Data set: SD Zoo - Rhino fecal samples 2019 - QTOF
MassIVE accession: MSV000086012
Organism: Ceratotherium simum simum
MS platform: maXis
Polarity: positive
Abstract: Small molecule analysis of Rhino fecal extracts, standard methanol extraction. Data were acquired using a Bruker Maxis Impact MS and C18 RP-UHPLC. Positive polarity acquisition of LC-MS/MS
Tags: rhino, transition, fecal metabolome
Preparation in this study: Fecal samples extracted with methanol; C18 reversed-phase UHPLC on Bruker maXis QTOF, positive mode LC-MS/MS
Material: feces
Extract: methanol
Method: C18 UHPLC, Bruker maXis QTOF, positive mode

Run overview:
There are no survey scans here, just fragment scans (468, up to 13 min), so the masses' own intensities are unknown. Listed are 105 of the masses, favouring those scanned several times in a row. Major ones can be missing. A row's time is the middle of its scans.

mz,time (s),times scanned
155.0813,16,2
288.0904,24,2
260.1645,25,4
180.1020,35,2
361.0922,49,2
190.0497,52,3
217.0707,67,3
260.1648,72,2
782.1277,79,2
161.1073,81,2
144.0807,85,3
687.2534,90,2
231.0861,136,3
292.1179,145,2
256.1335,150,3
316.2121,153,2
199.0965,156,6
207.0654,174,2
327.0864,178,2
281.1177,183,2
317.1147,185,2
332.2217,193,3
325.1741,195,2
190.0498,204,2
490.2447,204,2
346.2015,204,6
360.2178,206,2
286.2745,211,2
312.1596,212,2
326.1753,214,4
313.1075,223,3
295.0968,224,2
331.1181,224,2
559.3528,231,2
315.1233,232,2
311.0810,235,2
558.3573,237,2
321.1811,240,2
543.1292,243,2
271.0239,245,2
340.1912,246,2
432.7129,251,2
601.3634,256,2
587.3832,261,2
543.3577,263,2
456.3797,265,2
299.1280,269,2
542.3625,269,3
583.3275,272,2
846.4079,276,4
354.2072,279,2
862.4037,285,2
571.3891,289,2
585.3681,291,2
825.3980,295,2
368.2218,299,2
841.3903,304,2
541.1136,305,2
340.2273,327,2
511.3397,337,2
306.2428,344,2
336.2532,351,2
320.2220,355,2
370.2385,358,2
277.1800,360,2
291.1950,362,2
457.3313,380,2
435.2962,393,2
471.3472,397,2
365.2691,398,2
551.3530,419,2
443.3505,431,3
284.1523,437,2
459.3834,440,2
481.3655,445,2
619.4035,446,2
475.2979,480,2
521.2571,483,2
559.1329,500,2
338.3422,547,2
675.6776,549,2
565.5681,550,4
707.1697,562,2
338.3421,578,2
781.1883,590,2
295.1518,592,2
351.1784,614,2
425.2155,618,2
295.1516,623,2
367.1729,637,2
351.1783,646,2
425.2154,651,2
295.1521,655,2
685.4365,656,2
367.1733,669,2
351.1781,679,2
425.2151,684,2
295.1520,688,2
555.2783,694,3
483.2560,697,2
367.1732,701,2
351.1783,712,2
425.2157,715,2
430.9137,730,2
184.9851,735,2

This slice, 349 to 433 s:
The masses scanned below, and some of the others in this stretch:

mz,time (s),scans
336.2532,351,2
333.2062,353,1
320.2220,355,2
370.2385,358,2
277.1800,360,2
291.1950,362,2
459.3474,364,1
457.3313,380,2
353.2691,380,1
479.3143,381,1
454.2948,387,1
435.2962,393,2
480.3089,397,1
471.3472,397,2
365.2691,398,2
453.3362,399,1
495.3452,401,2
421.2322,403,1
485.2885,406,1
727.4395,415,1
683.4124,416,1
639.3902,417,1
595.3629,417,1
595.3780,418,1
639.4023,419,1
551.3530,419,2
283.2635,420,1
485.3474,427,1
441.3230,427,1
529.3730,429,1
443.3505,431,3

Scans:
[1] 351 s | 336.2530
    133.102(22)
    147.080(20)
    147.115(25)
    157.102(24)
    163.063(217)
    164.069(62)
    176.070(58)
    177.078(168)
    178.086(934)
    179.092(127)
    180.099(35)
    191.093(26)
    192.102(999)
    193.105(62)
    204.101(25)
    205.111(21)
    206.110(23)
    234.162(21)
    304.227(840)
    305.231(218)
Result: Ion C20H34NO3+, likely [M+H]+ of C20H33NO3; structure open. (p = 0.98).
Peak formulas, by exact mass: m/z 163.063 C9H9NO2+•; m/z 176.070 C10H10NO2+; m/z 177.078 C10H11NO2+•; m/z 178.086 C10H12NO2+ loss of C10H22O; m/z 192.102 C11H14NO2+ loss of C9H20O; m/z 304.227 C19H30NO2+ loss of CH4O
Structure candidates for C20H33NO3 [M+H]+, most likely first: CCCCCCCCC1CCC(OC)c2[nH]c(C)c(OC)c(=O)c21: 0.19; CCCCCCCCC1CCCc2c1c(=O)c(OC)c(C)n2OC: 0.09; other: 0.72

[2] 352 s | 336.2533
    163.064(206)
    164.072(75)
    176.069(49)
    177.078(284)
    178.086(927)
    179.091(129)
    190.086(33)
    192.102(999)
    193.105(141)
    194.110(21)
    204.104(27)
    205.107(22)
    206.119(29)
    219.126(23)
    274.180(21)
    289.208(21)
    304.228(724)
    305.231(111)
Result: Ion C20H34NO3+, likely [M+H]+ of C20H33NO3; structure open. (p = 0.98).
Peak formulas, by exact mass: m/z 163.064 C9H9NO2+•; m/z 177.078 C10H11NO2+•; m/z 178.086 C10H12NO2+ loss of C10H22O; m/z 192.102 C11H14NO2+ loss of C9H20O; m/z 304.228 C19H30NO2+ loss of CH4O
Structure candidates for C20H33NO3 [M+H]+, most likely first: CCCCCCCCC1CCC(OC)c2[nH]c(C)c(OC)c(=O)c21: 0.19; CCCCCCCCC1CCCc2c1c(=O)c(OC)c(C)n2OC: 0.09; other: 0.72

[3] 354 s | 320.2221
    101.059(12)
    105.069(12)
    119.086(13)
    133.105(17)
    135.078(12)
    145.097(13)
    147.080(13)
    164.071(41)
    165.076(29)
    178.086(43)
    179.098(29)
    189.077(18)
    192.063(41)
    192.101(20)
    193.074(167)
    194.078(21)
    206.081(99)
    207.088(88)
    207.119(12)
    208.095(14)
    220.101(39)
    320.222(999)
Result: Ion C19H30NO3+, likely [M+H]+ of C19H29NO3; structure open. (p = 0.82).
Peak formulas, by exact mass: m/z 101.059 C5H9O2+; m/z 119.086 C9H11+; m/z 147.080 C10H11O+ loss of C9H19NO2; m/z 164.071 C9H10NO2+ loss of C10H20O; m/z 178.086 C10H12NO2+ loss of C9H18O; m/z 192.101 C11H14NO2+ loss of C8H16O; m/z 193.074 C10H11NO3+•; m/z 206.081 C11H12NO3+ loss of C8H18; m/z 207.088 C11H13NO3+•; m/z 320.222 C19H30NO3+ (precursor)
Structure candidates for C19H29NO3 [M+H]+, most likely first: Antidesmone, CCCCCCCCC1CCC(=O)c2[nH]c(C)c(OC)c(=O)c21: 0.44; other: 0.56

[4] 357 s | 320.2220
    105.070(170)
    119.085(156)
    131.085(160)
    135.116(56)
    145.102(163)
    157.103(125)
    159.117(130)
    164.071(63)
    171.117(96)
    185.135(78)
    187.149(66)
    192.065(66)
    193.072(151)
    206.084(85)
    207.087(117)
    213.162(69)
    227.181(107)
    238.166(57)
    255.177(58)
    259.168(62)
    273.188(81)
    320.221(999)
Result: Composition C19H30NO3+; not identified further. (p = 0.99).
Peak formulas, by exact mass: m/z 105.070 C8H9+; m/z 119.085 C9H11+; m/z 131.085 C10H11+ loss of C9H19NO3; m/z 135.116 C10H15+ loss of C9H15NO3; m/z 145.102 C11H13+ loss of C8H17NO3; m/z 159.117 C12H15+ loss of C7H15NO3; m/z 164.071 C9H10NO2+ loss of C10H20O; m/z 171.117 C13H15+ loss of C6H15NO3; m/z 187.149 C14H19+ loss of C5H11NO3; m/z 192.065 C10H10NO3+ loss of C9H20; m/z 227.181 C17H23+ loss of C2H7NO3; m/z 320.221 C19H30NO3+ (precursor)

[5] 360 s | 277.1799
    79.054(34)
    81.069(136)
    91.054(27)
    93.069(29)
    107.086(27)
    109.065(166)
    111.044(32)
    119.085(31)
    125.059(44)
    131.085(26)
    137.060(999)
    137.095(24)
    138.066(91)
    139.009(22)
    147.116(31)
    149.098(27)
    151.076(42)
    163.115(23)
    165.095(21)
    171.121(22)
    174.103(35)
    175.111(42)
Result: Composition C17H25O3+; not identified further. (p = 1.00).
Peak formulas, by exact mass: m/z 81.069 C6H9+ loss of C11H16O3; m/z 109.065 C7H9O+ loss of C10H16O2; m/z 137.060 C8H9O2+ loss of C9H16O; m/z 151.076 C9H11O2+ loss of C8H14O; m/z 175.111 C12H15O+ loss of C5H10O2

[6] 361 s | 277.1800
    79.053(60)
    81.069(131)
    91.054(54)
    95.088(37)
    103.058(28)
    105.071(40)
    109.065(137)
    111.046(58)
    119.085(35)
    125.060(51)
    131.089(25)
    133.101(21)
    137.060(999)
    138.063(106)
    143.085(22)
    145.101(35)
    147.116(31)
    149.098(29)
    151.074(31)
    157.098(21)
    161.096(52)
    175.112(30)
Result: Composition C17H25O3+; not identified further. (p = 1.00).
Peak formulas, by exact mass: m/z 79.053 C6H7+ loss of C11H18O3; m/z 81.069 C6H9+ loss of C11H16O3; m/z 91.054 C7H7+ loss of C10H18O3; m/z 105.071 C8H9+ loss of C9H16O3; m/z 109.065 C7H9O+ loss of C10H16O2; m/z 125.060 C7H9O2+ loss of C10H16O; m/z 137.060 C8H9O2+ loss of C9H16O; m/z 161.096 C11H13O+ loss of C6H12O2

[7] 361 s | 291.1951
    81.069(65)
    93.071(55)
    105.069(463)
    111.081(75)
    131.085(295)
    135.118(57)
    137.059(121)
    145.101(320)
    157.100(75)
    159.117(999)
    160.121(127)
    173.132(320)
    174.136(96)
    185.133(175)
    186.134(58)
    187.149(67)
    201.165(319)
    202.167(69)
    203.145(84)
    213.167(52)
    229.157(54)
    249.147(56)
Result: Tentative composition C18H27O3+. (p = 0.88).
Peak formulas, by exact mass: m/z 81.069 C6H9+; m/z 105.069 C8H9+ loss of C10H18O3; m/z 111.081 C7H11O+ loss of C11H16O2; m/z 131.085 C10H11+ loss of C8H16O3; m/z 135.118 C10H15+ loss of C8H12O3; m/z 137.059 C8H9O2+ loss of C10H18O; m/z 145.101 C11H13+ loss of C7H14O3; m/z 157.100 C12H13+ loss of C6H14O3; m/z 159.117 C12H15+ loss of C6H12O3; m/z 173.132 C13H17+ loss of C5H10O3; m/z 185.133 C14H17+ loss of C4H10O3

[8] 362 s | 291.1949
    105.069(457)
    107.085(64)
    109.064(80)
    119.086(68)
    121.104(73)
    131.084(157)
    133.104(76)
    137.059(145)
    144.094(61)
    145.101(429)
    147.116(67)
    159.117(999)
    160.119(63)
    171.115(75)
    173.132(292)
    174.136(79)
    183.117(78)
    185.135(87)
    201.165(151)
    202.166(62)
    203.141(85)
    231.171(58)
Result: Tentative composition C18H27O3+. (p = 0.88).
Peak formulas, by exact mass: m/z 107.085 C8H11+ loss of C10H16O3; m/z 109.064 C7H9O+ loss of C11H18O2; m/z 119.086 C9H11+ loss of C9H16O3; m/z 137.059 C8H9O2+ loss of C10H18O; m/z 145.101 C11H13+ loss of C7H14O3; m/z 147.116 C11H15+ loss of C7H12O3; m/z 159.117 C12H15+ loss of C6H12O3; m/z 173.132 C13H17+ loss of C5H10O3

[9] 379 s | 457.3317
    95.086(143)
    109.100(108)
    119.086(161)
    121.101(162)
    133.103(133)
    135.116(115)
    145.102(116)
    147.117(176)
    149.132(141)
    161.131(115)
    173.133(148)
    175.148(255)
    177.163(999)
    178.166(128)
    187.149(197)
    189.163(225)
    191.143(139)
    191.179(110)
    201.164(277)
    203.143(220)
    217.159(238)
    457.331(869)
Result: Composition C29H45O4+; not identified further. (p = 1.00).
Peak formulas, by exact mass: m/z 95.086 C7H11+; m/z 119.086 C9H11+; m/z 121.101 C9H13+; m/z 135.116 C10H15+; m/z 145.102 C11H13+; m/z 147.117 C11H15+; m/z 149.132 C11H17+; m/z 173.133 C13H17+; m/z 175.148 C13H19+; m/z 189.163 C14H21+; m/z 191.143 C13H19O+; m/z 191.179 C14H23+; m/z 201.164 C15H21+; m/z 203.143 C14H19O+; m/z 217.159 C15H21O+; m/z 457.331 C29H45O4+ (precursor)
Structure candidates for C29H44O4 [M+H]+, most likely first: 30-Norhederagenin, C=C1CCC2(C(=O)O)CCC3(C)C(=CCC4C5(C)CCC(O)C(C)(CO)C5CCC43C)C2C1: 0.05; CC(C)=CCCC1=C2C(CC3(C)C2CC(O)C2C4(C)CCC(O)C(C)C4CCC23C)OC1=O: 0.05; other: 0.90

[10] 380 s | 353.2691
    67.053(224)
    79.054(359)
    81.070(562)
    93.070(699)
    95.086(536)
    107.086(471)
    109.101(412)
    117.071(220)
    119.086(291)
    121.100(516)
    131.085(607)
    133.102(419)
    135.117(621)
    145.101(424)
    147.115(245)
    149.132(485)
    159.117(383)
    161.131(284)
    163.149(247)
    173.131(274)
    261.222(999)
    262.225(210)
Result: A weak lead: MG 18:3, C21H36O4, [M+H]+. (p = 0.57).
Peak formulas, by exact mass: m/z 79.054 C6H7+; m/z 81.070 C6H9+; m/z 93.070 C7H9+; m/z 95.086 C7H11+; m/z 107.086 C8H11+; m/z 109.101 C8H13+; m/z 117.071 C9H9+; m/z 119.086 C9H11+; m/z 131.085 C10H11+; m/z 133.102 C10H13+; m/z 135.117 C10H15+; m/z 145.101 C11H13+; m/z 149.132 C11H17+; m/z 159.117 C12H15+; m/z 163.149 C12H19+ loss of C9H18O4; m/z 261.222 C18H29O+ loss of C3H8O3

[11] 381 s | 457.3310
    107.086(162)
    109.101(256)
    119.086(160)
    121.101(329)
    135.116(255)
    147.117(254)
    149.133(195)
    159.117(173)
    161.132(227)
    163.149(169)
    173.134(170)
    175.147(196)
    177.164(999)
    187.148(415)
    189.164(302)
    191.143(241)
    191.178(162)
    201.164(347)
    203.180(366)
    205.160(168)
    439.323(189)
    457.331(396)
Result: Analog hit: Betulonic acid | C=C(C)C1CCC2(C(=O)O)CCC3(C)C(CCC4C5(C)CCC(=O)C(C)(C)C5CCC43C)C12 | [M+H]+ | delta +1.9793 | +O -CH2. Ion C29H45O4+, neutral C29H44O4. The scaffold is a hypothesis.
Peak formulas, by exact mass: m/z 107.086 C8H11+; m/z 109.101 C8H13+; m/z 119.086 C9H11+; m/z 121.101 C9H13+; m/z 135.116 C10H15+; m/z 147.117 C11H15+; m/z 149.133 C11H17+; m/z 159.117 C12H15+; m/z 161.132 C12H17+; m/z 163.149 C12H19+; m/z 175.147 C13H19+; m/z 177.164 C13H21+; m/z 187.148 C14H19+; m/z 189.164 C14H21+; m/z 191.143 C13H19O+; m/z 201.164 C15H21+; m/z 203.180 C15H23+; m/z 205.160 C14H21O+; m/z 439.323 C29H43O3+ loss of H2O; m/z 457.331 C29H45O4+ (precursor)

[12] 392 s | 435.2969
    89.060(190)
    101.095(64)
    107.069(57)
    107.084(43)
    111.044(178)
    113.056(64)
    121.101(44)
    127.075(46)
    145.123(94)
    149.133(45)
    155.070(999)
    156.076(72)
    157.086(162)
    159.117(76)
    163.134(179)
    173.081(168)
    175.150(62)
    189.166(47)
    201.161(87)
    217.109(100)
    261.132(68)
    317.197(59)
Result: Level 3: C22H42O8 | [M+H]+ | Bis[2-(2-butoxyethoxy)ethyl] hexandioate or isomer | CCCCOCCOCCOC(=O)CCCCC(=O)OCCOCCOCCCC.
Peak formulas, by exact mass: m/z 89.060 C4H9O2+; m/z 101.095 C6H13O+; m/z 111.044 C6H7O2+; m/z 127.075 C7H11O2+; m/z 145.123 C8H17O2+; m/z 155.070 C8H11O3+; m/z 157.086 C8H13O3+; m/z 173.081 C8H13O4+; m/z 317.197 C16H29O6+ loss of C6H14O2

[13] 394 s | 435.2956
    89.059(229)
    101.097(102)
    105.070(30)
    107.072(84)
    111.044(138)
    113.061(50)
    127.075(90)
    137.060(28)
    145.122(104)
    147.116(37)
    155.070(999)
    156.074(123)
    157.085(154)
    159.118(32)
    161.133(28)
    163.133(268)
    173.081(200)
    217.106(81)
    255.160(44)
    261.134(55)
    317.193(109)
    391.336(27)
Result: C22H42O8, [M+H]+: Bis[2-(2-butoxyethoxy)ethyl] hexandioate or an isomer (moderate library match). CCCCOCCOCCOC(=O)CCCCC(=O)OCCOCCOCCCC.
Peak formulas, by exact mass: m/z 89.059 C4H9O2+; m/z 101.097 C6H13O+; m/z 111.044 C6H7O2+; m/z 113.061 C6H9O2+; m/z 127.075 C7H11O2+; m/z 145.122 C8H17O2+; m/z 155.070 C8H11O3+; m/z 157.085 C8H13O3+; m/z 163.133 C8H19O3+; m/z 173.081 C8H13O4+; m/z 261.134 C12H21O6+ loss of C10H22O2

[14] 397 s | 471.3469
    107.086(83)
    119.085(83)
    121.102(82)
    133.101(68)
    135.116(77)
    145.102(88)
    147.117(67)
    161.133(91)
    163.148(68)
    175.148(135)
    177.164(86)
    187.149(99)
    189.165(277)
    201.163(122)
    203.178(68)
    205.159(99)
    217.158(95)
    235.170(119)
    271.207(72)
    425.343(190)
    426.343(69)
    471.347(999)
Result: Composition C30H47O4+; not identified further. (p = 1.00). Class: Prenol lipids.
Peak formulas, by exact mass: m/z 107.086 C8H11+; m/z 119.085 C9H11+; m/z 133.101 C10H13+; m/z 135.116 C10H15+; m/z 145.102 C11H13+; m/z 147.117 C11H15+; m/z 161.133 C12H17+; m/z 163.148 C12H19+; m/z 175.148 C13H19+; m/z 177.164 C13H21+; m/z 187.149 C14H19+; m/z 189.165 C14H21+; m/z 201.163 C15H21+; m/z 203.178 C15H23+; m/z 205.159 C14H21O+; m/z 217.158 C15H21O+; m/z 235.170 C15H23O2+; m/z 271.207 C19H27O+; m/z 425.343 C29H45O2+ loss of CH2O2; m/z 471.347 C30H47O4+ (precursor)

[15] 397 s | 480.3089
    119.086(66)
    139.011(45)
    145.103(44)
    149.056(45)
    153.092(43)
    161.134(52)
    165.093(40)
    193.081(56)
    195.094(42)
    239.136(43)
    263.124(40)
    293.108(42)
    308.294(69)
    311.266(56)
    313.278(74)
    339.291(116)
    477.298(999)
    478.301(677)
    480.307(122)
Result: Composition C23H47NO7P+; not identified further. A better scan would help confirm this. Much of the strong signal is not assigned to this ion.

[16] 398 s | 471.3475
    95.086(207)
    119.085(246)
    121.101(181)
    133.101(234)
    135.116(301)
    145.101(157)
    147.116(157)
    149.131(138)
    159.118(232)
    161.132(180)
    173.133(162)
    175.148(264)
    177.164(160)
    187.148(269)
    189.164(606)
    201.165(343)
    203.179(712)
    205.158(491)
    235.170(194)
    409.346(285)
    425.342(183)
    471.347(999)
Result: Composition C30H47O4+; not identified further. (p = 1.00).
Peak formulas, by exact mass: m/z 95.086 C7H11+; m/z 119.085 C9H11+; m/z 121.101 C9H13+; m/z 133.101 C10H13+; m/z 135.116 C10H15+; m/z 145.101 C11H13+; m/z 147.116 C11H15+; m/z 159.118 C12H15+; m/z 161.132 C12H17+; m/z 173.133 C13H17+; m/z 175.148 C13H19+; m/z 177.164 C13H21+; m/z 187.148 C14H19+; m/z 189.164 C14H21+; m/z 201.165 C15H21+; m/z 203.179 C15H23+; m/z 205.158 C14H21O+; m/z 235.170 C15H23O2+; m/z 409.346 C29H45O+ loss of CH2O3; m/z 425.342 C29H45O2+ loss of CH2O2; m/z 471.347 C30H47O4+ (precursor)

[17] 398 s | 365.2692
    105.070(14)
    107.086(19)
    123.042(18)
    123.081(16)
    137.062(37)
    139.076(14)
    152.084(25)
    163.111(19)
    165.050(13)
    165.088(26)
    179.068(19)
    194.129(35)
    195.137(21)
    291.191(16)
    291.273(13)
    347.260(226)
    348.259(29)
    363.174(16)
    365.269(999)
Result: Composition C22H37O4+; not identified further. A better scan would help confirm this.

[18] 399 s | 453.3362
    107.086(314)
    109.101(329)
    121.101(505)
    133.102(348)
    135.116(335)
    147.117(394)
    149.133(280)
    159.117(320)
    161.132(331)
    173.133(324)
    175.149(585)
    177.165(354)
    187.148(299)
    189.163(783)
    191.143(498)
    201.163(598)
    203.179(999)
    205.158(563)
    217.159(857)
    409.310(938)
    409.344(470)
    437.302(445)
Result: Composition C30H45O3+; not identified further. (p = 0.97).
Peak formulas, by exact mass: m/z 107.086 C8H11+; m/z 109.101 C8H13+; m/z 121.101 C9H13+; m/z 133.102 C10H13+; m/z 135.116 C10H15+; m/z 147.117 C11H15+; m/z 149.133 C11H17+; m/z 159.117 C12H15+; m/z 161.132 C12H17+; m/z 173.133 C13H17+; m/z 175.149 C13H19+; m/z 177.165 C13H21+; m/z 187.148 C14H19+; m/z 189.163 C14H21+; m/z 191.143 C13H19O+; m/z 201.163 C15H21+; m/z 203.179 C15H23+; m/z 205.158 C14H21O+; m/z 217.159 C15H21O+; m/z 409.310 C28H41O2+ loss of C2H4O
Structure candidates, most likely first: C=C(C)C1CCC2(C(=O)O)CCC3(C)C(CCC4C5(C)CCC(=O)C(C)(C)C5C(O)CC43C)C12 as [M+H-H2O]+: 0.07; CC1(C)CCC2(C(=O)O)CCC3(C)C(=CCC4C5(C)C=CC(=O)C(C)(C)C5CCC43C)C2C1 as [M+H]+: 0.05; Dillenic acid B, CC1(C(=O)O)CCC2(C)CCC3(C)C(=CCC4C5(C)CC(=O)C(O)C(C)(C)C5CCC43C)C2C1 as [M+H-H2O]+: 0.04; other: 0.84

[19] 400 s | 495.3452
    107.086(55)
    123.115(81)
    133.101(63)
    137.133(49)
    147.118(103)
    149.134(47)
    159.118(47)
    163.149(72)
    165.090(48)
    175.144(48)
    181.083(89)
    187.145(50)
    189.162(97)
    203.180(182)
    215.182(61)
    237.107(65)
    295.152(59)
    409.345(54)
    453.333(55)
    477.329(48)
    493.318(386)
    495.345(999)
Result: Mass differences fit C2H2O to 453.333, C3H2O3 to 409.345. Fragments with one fitting formula: 163.149 C12H19+, 137.133 C10H17+, 133.101 C10H13+, 107.086 C8H11+.

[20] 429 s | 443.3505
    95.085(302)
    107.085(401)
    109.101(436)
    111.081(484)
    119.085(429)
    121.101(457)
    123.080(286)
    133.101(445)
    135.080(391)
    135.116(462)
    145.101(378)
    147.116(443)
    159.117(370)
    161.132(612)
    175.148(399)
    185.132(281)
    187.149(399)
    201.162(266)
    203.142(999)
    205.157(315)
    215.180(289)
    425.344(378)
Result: Ion C29H47O3+, likely [M+H]+ of C29H46O3; structure open. (p = 0.87).
Peak formulas, by exact mass: m/z 95.085 C7H11+; m/z 107.085 C8H11+; m/z 109.101 C8H13+; m/z 111.081 C7H11O+; m/z 119.085 C9H11+; m/z 121.101 C9H13+; m/z 123.080 C8H11O+; m/z 133.101 C10H13+; m/z 135.080 C9H11O+; m/z 135.116 C10H15+; m/z 145.101 C11H13+; m/z 147.116 C11H15+; m/z 159.117 C12H15+; m/z 161.132 C12H17+; m/z 175.148 C13H19+; m/z 185.132 C14H17+; m/z 215.180 C16H23+
Structure candidates for C29H46O3 [M+H]+, most likely first: CC1(C)CCC2(O)C(=O)CC3(C)C(=CCC4C5(C)CCC(O)C(C)(C)C5CCC43C)C2C1: 0.05; CC1(C)CC2=C(C(=O)CC3(C)C2CCC2C4(C)CCC(O)C(C)(C)C4CCC23C)C(O)C1 (in silico): 0.04; CC1CCC23COC4(CCC5C6(C)CCC(O)C(C)(C)C6CCC5(C)C4(C)CC2=O)C3C1: 0.03; other: 0.88

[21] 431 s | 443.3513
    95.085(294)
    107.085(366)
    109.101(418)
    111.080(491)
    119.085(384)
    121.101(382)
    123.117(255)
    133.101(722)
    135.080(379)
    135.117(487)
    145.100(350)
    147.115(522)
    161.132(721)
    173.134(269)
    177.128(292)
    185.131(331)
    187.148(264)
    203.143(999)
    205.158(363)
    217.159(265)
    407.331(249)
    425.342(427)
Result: Composition C29H47O3+; not identified further. (p = 0.98).
Peak formulas, by exact mass: m/z 95.085 C7H11+; m/z 107.085 C8H11+; m/z 109.101 C8H13+; m/z 111.080 C7H11O+; m/z 119.085 C9H11+; m/z 121.101 C9H13+; m/z 123.117 C9H15+; m/z 133.101 C10H13+; m/z 135.080 C9H11O+; m/z 135.117 C10H15+; m/z 145.100 C11H13+; m/z 161.132 C12H17+; m/z 177.128 C12H17O+; m/z 187.148 C14H19+; m/z 203.143 C14H19O+; m/z 205.158 C14H21O+; m/z 217.159 C15H21O+; m/z 407.331 C29H43O+ loss of 2 H2O; m/z 425.342 C29H45O2+ loss of H2O

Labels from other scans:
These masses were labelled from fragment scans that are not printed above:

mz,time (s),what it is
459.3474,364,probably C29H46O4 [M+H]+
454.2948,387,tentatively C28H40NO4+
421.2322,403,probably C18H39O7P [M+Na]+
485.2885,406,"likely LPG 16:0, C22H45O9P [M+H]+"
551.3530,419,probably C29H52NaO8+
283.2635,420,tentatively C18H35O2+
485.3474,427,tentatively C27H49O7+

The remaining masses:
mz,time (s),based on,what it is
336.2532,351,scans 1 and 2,probably C20H33NO3 [M+H]+
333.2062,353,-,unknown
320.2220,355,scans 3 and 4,probably C19H29NO3 [M+H]+
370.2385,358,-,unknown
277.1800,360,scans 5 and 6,C17H25O3+
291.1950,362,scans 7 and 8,tentatively C18H27O3+
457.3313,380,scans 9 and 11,probably C29H44O4 [M+H]+
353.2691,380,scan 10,"tentatively MG 18:3, C21H36O4 [M+H]+"
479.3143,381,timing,probably [M+Na]+ of the molecule that gives 457.3313 (C29H44O4)
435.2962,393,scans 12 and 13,"tentatively Bis[2-(2-butoxyethoxy)ethyl] hexandioate or an isomer, C22H42O8 [M+H]+, usually a lab contaminant"
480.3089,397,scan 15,probably C23H47NO7P+ (the spectrum may be mixed)
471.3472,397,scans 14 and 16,C30H47O4+
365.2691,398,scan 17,probably C22H37O4+
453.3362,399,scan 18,C30H45O3+
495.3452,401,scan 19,unknown
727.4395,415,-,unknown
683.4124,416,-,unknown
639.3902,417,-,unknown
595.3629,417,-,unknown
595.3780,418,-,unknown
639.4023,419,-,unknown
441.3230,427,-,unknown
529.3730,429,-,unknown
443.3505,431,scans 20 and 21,probably C29H46O3 [M+H]+

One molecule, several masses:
- At 380 s, 2 masses probably come from one molecule, C29H44O4: 457.3313 [M+H]+ and 479.3143 [M+Na]+.